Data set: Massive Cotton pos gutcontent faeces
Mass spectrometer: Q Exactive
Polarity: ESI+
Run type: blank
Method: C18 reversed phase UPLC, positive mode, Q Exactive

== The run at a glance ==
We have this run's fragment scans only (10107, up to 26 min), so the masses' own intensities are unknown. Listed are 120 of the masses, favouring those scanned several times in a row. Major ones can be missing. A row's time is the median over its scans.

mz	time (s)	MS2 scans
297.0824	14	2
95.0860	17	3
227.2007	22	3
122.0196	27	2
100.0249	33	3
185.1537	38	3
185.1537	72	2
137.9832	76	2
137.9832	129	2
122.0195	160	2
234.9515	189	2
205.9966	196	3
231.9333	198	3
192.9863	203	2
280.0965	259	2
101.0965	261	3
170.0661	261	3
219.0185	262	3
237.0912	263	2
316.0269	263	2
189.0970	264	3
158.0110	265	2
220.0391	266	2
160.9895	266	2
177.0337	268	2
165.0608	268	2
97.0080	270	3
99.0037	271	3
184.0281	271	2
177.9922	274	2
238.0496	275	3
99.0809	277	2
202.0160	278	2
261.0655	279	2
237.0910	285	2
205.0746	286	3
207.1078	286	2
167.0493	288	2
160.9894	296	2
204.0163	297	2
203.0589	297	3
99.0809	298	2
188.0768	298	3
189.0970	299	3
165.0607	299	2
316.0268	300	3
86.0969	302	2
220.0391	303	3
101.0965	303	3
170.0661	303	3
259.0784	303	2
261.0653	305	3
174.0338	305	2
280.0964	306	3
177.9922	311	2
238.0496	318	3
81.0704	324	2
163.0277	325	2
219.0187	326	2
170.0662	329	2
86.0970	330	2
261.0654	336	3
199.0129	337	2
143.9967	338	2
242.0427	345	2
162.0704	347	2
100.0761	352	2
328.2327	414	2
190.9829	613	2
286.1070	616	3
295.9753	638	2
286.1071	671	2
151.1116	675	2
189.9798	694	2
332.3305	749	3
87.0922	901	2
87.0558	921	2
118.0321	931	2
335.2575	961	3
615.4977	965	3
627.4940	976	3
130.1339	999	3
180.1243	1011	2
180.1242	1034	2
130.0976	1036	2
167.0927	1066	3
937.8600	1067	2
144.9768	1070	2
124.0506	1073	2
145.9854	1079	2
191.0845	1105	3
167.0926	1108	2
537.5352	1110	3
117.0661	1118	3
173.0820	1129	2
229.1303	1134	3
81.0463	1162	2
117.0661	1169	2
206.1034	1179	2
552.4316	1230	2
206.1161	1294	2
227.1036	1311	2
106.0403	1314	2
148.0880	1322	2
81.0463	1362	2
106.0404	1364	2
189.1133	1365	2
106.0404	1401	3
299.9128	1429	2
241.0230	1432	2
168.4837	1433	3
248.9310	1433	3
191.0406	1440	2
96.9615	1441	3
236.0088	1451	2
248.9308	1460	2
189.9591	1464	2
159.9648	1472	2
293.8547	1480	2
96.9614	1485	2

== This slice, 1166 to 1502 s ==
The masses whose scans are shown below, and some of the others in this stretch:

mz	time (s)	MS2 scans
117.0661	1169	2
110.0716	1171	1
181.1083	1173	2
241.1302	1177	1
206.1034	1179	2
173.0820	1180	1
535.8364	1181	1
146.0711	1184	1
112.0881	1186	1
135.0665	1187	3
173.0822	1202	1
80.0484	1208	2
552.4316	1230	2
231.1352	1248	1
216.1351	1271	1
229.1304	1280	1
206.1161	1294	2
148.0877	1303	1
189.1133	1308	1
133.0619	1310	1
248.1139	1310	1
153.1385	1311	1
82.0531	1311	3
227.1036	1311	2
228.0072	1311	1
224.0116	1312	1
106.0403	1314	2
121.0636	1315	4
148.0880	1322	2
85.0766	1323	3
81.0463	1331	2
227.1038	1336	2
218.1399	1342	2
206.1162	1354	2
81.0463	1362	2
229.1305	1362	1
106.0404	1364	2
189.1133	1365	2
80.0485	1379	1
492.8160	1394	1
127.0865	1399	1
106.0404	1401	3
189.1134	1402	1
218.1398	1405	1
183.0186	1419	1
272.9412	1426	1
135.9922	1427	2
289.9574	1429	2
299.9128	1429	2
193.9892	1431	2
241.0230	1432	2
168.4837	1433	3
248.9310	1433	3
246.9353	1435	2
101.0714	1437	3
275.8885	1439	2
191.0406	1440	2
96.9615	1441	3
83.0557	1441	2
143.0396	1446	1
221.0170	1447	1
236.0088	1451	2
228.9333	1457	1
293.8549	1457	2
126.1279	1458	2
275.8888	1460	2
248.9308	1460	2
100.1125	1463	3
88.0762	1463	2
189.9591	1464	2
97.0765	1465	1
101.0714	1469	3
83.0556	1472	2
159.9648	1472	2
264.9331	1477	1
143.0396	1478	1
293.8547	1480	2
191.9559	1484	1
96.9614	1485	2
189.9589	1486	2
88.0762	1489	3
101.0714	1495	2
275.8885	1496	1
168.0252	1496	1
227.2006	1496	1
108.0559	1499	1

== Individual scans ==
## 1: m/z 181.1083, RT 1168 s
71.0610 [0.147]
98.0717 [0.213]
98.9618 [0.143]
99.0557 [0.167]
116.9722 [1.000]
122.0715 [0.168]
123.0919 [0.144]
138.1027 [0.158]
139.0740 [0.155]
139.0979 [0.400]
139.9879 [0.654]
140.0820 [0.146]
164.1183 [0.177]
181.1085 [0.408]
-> The ion is C8H13N4O+. This ion alone may not settle the call.

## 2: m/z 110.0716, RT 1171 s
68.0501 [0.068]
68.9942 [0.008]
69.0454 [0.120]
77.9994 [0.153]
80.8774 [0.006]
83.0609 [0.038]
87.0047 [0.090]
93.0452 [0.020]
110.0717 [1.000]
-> The ion is C5H8N3+.
Peak assignments: 68.0501 C4H6N+ (CH2N2 lost) | 69.0454 C3H5N2+ (C2H3N lost) | 83.0609 C4H7N2+ (HCN lost) | 93.0452 C5H5N2+ (NH3 lost) | 110.0717 C5H8N3+ (precursor)

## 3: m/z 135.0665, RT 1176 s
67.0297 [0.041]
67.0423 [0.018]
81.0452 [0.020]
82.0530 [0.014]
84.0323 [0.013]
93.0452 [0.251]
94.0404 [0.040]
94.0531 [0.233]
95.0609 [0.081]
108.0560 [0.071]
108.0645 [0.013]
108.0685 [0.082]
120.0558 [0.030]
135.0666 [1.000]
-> Ion C6H7N4+, likely [M+H]+ of C6H6N4; structure open.
Peak assignments: 67.0297 C3H3N2+ (C3H4N2 lost) | 81.0452 C4H5N2+ (C2H2N2 lost) | 93.0452 C5H5N2+ (CH2N2 lost) | 94.0404 C4H4N3+ (C2H3N lost) | 94.0531 C5H6N2+• | 95.0609 C5H7N2+ (CN2 lost) | 108.0560 C5H6N3+ (HCN lost) | 135.0666 C6H7N4+ (precursor)

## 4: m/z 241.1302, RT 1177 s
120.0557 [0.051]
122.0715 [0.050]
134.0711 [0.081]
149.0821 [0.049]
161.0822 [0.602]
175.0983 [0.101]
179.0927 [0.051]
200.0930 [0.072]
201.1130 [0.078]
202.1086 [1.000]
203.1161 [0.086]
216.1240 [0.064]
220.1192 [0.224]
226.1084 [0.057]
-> By mass alone: 134.0711 C7H8N3+, 120.0557 C6H6N3+.

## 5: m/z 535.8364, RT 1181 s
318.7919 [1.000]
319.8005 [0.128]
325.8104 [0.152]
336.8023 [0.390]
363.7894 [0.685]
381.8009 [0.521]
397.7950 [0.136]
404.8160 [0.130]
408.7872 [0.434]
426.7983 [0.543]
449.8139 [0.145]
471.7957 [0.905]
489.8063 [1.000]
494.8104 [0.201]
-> Reads as inorganic or metal-containing ion.

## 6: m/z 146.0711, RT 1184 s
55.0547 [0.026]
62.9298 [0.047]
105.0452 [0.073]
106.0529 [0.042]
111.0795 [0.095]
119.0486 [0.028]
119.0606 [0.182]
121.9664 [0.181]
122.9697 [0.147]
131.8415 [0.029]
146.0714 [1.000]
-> The ion is C8H8N3+.

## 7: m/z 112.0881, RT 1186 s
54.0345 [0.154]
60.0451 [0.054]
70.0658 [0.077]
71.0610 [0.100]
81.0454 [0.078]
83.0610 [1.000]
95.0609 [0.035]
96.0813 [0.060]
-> Ion C5H10N3+, likely [M+H]+ of C5H9N3; structure open.
Ranked candidates for C5H9N3 [M+H]+: Betazole, NCCc1ccn[nH]1, p=0.15 | N-methyl-1,2-dihydropyrimidin-6-amine, CNC1=CC=NCN1, p=0.03 | not listed, p=0.82
Peak assignments: 54.0345 C3H4N+ (C2H6N2 lost) | 70.0658 C4H8N+ (CH2N2 lost) | 71.0610 C3H7N2+ (C2H3N lost) | 81.0454 C4H5N2+ (CH5N lost) | 83.0610 C4H7N2+ (CH3N lost)

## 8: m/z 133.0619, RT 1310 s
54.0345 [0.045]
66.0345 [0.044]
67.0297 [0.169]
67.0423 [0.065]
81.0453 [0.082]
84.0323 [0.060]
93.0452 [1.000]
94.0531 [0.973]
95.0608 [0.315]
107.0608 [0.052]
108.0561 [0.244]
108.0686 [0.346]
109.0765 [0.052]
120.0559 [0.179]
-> By mass alone: 120.0559 C6H6N3+, 95.0608 C5H7N2+, 81.0453 C4H5N2+, 67.0297 C3H3N2+.

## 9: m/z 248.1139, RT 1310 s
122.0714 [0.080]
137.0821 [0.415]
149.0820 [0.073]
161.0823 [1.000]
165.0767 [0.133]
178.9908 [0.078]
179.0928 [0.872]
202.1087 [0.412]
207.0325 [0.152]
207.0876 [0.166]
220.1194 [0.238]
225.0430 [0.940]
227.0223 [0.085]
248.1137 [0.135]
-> Tentative composition C11H14N5O2+.
Peak assignments: 122.0714 C6H8N3+ (C5H6N2O2 lost) | 137.0821 C6H9N4+ (C5H5NO2 lost) | 149.0820 C7H9N4+ (C4H5NO2 lost) | 161.0823 C8H9N4+ (C3H5NO2 lost) | 179.0928 C8H11N4O+ (C3H3NO lost) | 202.1087 C10H12N5+ (CH2O2 lost) | 207.0876 C9H11N4O2+ (C2H3N lost) | 220.1194 C10H14N5O+ (CO lost) | 248.1137 C11H14N5O2+ (precursor)

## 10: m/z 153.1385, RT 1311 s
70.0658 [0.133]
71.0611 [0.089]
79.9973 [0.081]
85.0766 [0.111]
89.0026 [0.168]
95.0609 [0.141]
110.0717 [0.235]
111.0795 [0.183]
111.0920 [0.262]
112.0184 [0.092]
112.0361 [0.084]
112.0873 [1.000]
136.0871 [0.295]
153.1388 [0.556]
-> The ion is C9H17N2+. This ion alone may not settle the call. Much of the strong signal is not assigned to this ion.

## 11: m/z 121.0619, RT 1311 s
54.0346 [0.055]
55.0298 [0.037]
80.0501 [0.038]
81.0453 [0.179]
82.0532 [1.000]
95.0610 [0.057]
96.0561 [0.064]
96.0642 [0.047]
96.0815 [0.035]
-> By mass alone: 54.0346 C3H4N+.

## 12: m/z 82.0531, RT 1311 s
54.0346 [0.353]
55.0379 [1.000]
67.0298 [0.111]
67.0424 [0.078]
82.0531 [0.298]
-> By mass alone: 67.0298 C3H3N2+, 54.0346 C3H4N+.

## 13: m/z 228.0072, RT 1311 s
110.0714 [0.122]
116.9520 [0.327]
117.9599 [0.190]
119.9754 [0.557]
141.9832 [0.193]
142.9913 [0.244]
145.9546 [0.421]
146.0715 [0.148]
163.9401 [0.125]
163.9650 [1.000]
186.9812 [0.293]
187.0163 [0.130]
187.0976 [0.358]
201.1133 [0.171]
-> Reads as metal adduct ion.

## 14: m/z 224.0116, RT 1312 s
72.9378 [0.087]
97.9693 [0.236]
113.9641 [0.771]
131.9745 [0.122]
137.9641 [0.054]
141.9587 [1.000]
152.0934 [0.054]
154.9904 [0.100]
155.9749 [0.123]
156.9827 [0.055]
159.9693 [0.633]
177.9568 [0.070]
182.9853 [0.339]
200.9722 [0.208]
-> Reads as inorganic or metal-containing ion.

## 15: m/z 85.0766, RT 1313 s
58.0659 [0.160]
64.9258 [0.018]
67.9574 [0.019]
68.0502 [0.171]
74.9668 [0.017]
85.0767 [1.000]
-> Ion C4H9N2+, likely [M+H]+ of C4H8N2; structure open.
Peak assignments: 58.0659 C3H8N+ (HCN lost) | 68.0502 C4H6N+ (NH3 lost) | 85.0767 C4H9N2+ (precursor)

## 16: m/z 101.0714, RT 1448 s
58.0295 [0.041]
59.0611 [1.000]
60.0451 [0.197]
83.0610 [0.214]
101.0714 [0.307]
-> The ion is C4H9N2O+.
Peak assignments: 58.0295 C2H4NO+ (C2H5N lost) | 59.0611 C2H7N2+ (C2H2O lost) | 60.0451 C2H6NO+ (C2H3N lost) | 83.0610 C4H7N2+ (H2O lost) | 101.0714 C4H9N2O+ (precursor)

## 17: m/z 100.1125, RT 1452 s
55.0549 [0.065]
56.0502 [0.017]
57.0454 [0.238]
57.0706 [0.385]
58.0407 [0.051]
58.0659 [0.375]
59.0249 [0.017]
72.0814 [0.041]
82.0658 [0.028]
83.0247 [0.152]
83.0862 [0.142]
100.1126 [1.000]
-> Ion C6H14N+, likely [M+H]+ of C6H13N; structure open.
Peak assignments: 55.0549 C4H7+ (C2H7N lost) | 56.0502 C3H6N+ (C3H8 lost) | 57.0706 C4H9+ (C2H5N lost) | 58.0659 C3H8N+ (C3H6 lost) | 72.0814 C4H10N+ (C2H4 lost) | 83.0862 C6H11+ (NH3 lost) | 100.1126 C6H14N+ (precursor)

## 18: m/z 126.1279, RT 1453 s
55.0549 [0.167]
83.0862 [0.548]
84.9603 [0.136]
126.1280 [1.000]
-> The ion is C8H16N+. Class: Organonitrogen compounds.
Peak assignments: 55.0549 C4H7+ (C4H9N lost) | 83.0862 C6H11+ (C2H5N lost) | 126.1280 C8H16N+ (precursor)

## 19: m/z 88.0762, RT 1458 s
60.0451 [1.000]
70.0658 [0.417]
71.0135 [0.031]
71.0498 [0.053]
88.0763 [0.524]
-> Ion C4H10NO+, likely [M+H]+ of C4H9NO; structure open.
Ranked candidates for C4H9NO [M+H]+: N-ethylacetamide, CCNC(C)=O, p=0.26 | 3-methylazetidin-2-ol, CC1CNC1O, p=0.06 | 1-methylazetidin-2-ol, CN1CCC1O, p=0.06 | 2-methylazetidin-2-ol, CC1(O)CCN1, p=0.04 | not listed, p=0.58
Peak assignments: 60.0451 C2H6NO+ (C2H4 lost) | 70.0658 C4H8N+ (H2O lost) | 71.0498 C4H7O+ (NH3 lost) | 88.0763 C4H10NO+ (precursor)

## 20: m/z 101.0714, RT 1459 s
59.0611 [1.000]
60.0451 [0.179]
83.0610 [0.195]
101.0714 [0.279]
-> The ion is C4H9N2O+.
Peak assignments: 59.0611 C2H7N2+ (C2H2O lost) | 60.0451 C2H6NO+ (C2H3N lost) | 83.0610 C4H7N2+ (H2O lost) | 101.0714 C4H9N2O+ (precursor)

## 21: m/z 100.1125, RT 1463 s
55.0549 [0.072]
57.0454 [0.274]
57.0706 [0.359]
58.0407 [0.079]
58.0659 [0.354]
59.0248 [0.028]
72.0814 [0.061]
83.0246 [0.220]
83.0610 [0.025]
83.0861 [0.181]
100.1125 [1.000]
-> Ion C6H14N+, likely [M+H]+ of C6H13N; structure open.
Peak assignments: 55.0549 C4H7+ (C2H7N lost) | 57.0706 C4H9+ (C2H5N lost) | 58.0659 C3H8N+ (C3H6 lost) | 72.0814 C4H10N+ (C2H4 lost) | 83.0861 C6H11+ (NH3 lost) | 100.1125 C6H14N+ (precursor)

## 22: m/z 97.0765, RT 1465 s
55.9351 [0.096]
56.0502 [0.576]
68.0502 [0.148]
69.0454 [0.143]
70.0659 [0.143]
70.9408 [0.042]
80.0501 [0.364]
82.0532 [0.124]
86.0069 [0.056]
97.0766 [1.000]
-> The ion is C5H9N2+.
Peak assignments: 56.0502 C3H6N+ (C2H3N lost) | 68.0502 C4H6N+ (CH3N lost) | 69.0454 C3H5N2+ (C2H4 lost) | 70.0659 C4H8N+ (HCN lost) | 80.0501 C5H6N+ (NH3 lost) | 97.0766 C5H9N2+ (precursor)

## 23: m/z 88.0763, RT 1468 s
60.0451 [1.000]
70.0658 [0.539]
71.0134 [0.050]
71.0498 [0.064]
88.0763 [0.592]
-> Ion C4H10NO+, likely [M+H]+ of C4H9NO; structure open.
Ranked candidates for C4H9NO [M+H]+: N-ethylacetamide, CCNC(C)=O, p=0.26 | 3-methylazetidin-2-ol, CC1CNC1O, p=0.06 | 1-methylazetidin-2-ol, CN1CCC1O, p=0.06 | 2-methylazetidin-2-ol, CC1(O)CCN1, p=0.04 | not listed, p=0.58
Peak assignments: 60.0451 C2H6NO+ (C2H4 lost) | 70.0658 C4H8N+ (H2O lost) | 71.0498 C4H7O+ (NH3 lost) | 88.0763 C4H10NO+ (precursor)

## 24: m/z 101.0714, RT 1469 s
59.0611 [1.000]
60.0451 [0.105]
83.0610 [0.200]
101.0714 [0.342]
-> The ion is C4H9N2O+.
Peak assignments: 59.0611 C2H7N2+ (C2H2O lost) | 60.0451 C2H6NO+ (C2H3N lost) | 83.0610 C4H7N2+ (H2O lost) | 101.0714 C4H9N2O+ (precursor)

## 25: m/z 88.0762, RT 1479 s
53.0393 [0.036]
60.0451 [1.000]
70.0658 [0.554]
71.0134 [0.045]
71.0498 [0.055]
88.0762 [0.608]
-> Ion C4H10NO+, likely [M+H]+ of C4H9NO; structure open.
Ranked candidates for C4H9NO [M+H]+: N-ethylacetamide, CCNC(C)=O, p=0.26 | 3-methylazetidin-2-ol, CC1CNC1O, p=0.06 | 1-methylazetidin-2-ol, CN1CCC1O, p=0.06 | 2-methylazetidin-2-ol, CC1(O)CCN1, p=0.04 | not listed, p=0.58
Peak assignments: 60.0451 C2H6NO+ (C2H4 lost) | 70.0658 C4H8N+ (H2O lost) | 71.0498 C4H7O+ (NH3 lost) | 88.0762 C4H10NO+ (precursor)

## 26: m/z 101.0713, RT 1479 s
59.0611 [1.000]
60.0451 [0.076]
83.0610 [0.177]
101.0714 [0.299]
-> The ion is C4H9N2O+.
Peak assignments: 59.0611 C2H7N2+ (C2H2O lost) | 60.0451 C2H6NO+ (C2H3N lost) | 83.0610 C4H7N2+ (H2O lost) | 101.0714 C4H9N2O+ (precursor)

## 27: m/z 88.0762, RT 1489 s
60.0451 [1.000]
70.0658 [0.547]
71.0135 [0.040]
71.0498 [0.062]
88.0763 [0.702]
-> Ion C4H10NO+, likely [M+H]+ of C4H9NO; structure open.
Ranked candidates for C4H9NO [M+H]+: N-ethylacetamide, CCNC(C)=O, p=0.26 | 3-methylazetidin-2-ol, CC1CNC1O, p=0.06 | 1-methylazetidin-2-ol, CN1CCC1O, p=0.06 | 2-methylazetidin-2-ol, CC1(O)CCN1, p=0.04 | not listed, p=0.58
Peak assignments: 60.0451 C2H6NO+ (C2H4 lost) | 70.0658 C4H8N+ (H2O lost) | 71.0498 C4H7O+ (NH3 lost) | 88.0763 C4H10NO+ (precursor)

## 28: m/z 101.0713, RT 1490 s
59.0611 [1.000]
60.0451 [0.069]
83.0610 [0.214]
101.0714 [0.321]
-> The ion is C4H9N2O+.
Peak assignments: 59.0611 C2H7N2+ (C2H2O lost) | 60.0451 C2H6NO+ (C2H3N lost) | 83.0610 C4H7N2+ (H2O lost) | 101.0714 C4H9N2O+ (precursor)

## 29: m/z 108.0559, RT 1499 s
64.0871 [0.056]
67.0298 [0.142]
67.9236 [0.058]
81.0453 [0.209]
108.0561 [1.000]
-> The ion is C5H6N3+.
Peak assignments: 67.0298 C3H3N2+ (C2H3N lost) | 81.0453 C4H5N2+ (HCN lost) | 108.0561 C5H6N3+ (precursor)

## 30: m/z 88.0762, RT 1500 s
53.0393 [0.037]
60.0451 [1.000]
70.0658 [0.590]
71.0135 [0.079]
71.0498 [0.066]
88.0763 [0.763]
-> Ion C4H10NO+, likely [M+H]+ of C4H9NO; structure open.
Ranked candidates for C4H9NO [M+H]+: N-ethylacetamide, CCNC(C)=O, p=0.26 | 3-methylazetidin-2-ol, CC1CNC1O, p=0.06 | 1-methylazetidin-2-ol, CN1CCC1O, p=0.06 | 2-methylazetidin-2-ol, CC1(O)CCN1, p=0.04 | not listed, p=0.58
Peak assignments: 60.0451 C2H6NO+ (C2H4 lost) | 70.0658 C4H8N+ (H2O lost) | 71.0498 C4H7O+ (NH3 lost) | 88.0763 C4H10NO+ (precursor)

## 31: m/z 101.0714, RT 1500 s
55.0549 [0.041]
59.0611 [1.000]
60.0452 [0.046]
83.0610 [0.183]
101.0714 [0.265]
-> Ion C4H9N2O+, likely [M+H]+ of C4H8N2O; structure open.
Ranked candidates for C4H8N2O [M+H]+: N'-ethenylacetohydrazide, C=CNNC(C)=O, p=0.11 | not listed, p=0.89
Peak assignments: 59.0611 C2H7N2+ (C2H2O lost) | 60.0452 C2H6NO+ (C2H3N lost) | 83.0610 C4H7N2+ (H2O lost) | 101.0714 C4H9N2O+ (precursor)

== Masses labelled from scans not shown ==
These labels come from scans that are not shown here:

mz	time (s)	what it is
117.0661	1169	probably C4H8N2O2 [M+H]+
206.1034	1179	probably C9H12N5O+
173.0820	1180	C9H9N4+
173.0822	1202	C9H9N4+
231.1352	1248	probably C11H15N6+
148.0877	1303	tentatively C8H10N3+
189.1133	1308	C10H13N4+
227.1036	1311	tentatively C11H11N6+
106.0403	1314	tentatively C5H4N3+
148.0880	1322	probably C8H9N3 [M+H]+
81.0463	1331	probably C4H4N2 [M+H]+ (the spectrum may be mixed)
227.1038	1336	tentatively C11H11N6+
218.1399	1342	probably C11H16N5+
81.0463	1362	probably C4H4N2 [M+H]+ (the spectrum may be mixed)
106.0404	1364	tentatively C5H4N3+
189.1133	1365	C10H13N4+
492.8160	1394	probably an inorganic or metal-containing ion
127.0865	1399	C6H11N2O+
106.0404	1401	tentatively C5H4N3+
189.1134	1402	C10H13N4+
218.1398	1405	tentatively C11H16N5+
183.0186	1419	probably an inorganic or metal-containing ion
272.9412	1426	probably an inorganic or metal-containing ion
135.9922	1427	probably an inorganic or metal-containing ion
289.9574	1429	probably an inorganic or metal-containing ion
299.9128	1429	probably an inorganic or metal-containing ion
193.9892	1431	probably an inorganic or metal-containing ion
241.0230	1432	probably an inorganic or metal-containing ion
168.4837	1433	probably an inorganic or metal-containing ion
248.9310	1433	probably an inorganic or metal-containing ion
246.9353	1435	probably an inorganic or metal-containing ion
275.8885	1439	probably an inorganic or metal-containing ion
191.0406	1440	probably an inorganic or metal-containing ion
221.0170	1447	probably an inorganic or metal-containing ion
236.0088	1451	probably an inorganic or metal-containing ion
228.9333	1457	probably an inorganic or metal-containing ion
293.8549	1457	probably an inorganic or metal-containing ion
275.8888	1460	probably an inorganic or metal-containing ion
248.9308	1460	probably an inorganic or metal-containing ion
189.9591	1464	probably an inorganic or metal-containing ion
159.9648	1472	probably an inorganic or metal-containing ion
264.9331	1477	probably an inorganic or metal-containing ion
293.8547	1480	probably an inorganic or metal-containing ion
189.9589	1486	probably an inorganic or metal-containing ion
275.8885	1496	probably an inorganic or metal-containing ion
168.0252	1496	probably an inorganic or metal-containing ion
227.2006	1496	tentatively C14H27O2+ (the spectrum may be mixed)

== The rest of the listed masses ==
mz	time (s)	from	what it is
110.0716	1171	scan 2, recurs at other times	C5H8N3+ (perhaps background, or a peak's tail)
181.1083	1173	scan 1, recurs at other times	probably C8H13N4O+ (perhaps background, or a peak's tail)
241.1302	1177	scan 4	unknown
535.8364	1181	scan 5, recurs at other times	probably an inorganic or metal-containing ion (perhaps background, or a peak's tail)
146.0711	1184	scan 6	probably C8H8N3+
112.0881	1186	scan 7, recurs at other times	probably C5H9N3 [M+H]+ (perhaps background, or a peak's tail)
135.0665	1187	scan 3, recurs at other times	probably C6H6N4 [M+H]+ (perhaps background, or a peak's tail)
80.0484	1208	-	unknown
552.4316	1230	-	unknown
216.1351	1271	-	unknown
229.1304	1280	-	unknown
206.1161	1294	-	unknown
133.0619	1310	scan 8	unknown
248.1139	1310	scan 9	tentatively C11H14N5O2+
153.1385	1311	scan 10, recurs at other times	probably C9H17N2+ (the spectrum may be mixed) (perhaps background, or a peak's tail)
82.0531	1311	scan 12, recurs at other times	unknown (perhaps background, or a peak's tail)
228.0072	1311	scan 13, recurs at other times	probably a metal adduct ion (perhaps background, or a peak's tail)
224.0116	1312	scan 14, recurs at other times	probably an inorganic or metal-containing ion (perhaps background, or a peak's tail)
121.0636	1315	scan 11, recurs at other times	unknown (perhaps background, or a peak's tail)
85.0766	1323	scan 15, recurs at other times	probably C4H8N2 [M+H]+ (perhaps background, or a peak's tail)
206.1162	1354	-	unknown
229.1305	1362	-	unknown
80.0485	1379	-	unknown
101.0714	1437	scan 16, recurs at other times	C4H9N2O+ (perhaps background, or a peak's tail)
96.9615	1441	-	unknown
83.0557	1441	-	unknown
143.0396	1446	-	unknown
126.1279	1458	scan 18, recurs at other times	C8H16N+ (perhaps background, or a peak's tail)
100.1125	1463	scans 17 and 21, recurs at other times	probably C6H13N [M+H]+ (perhaps background, or a peak's tail)
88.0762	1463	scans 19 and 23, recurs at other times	probably C4H9NO [M+H]+ (perhaps background, or a peak's tail)
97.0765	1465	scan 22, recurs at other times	C5H9N2+ (perhaps background, or a peak's tail)
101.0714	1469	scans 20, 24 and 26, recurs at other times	C4H9N2O+ (perhaps background, or a peak's tail)
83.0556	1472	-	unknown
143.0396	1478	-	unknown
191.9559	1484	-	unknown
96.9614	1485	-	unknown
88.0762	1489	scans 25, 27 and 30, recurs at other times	probably C4H9NO [M+H]+ (perhaps background, or a peak's tail)
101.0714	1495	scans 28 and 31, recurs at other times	probably C4H8N2O [M+H]+ (perhaps background, or a peak's tail)
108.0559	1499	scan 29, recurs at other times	C5H6N3+ (perhaps background, or a peak's tail)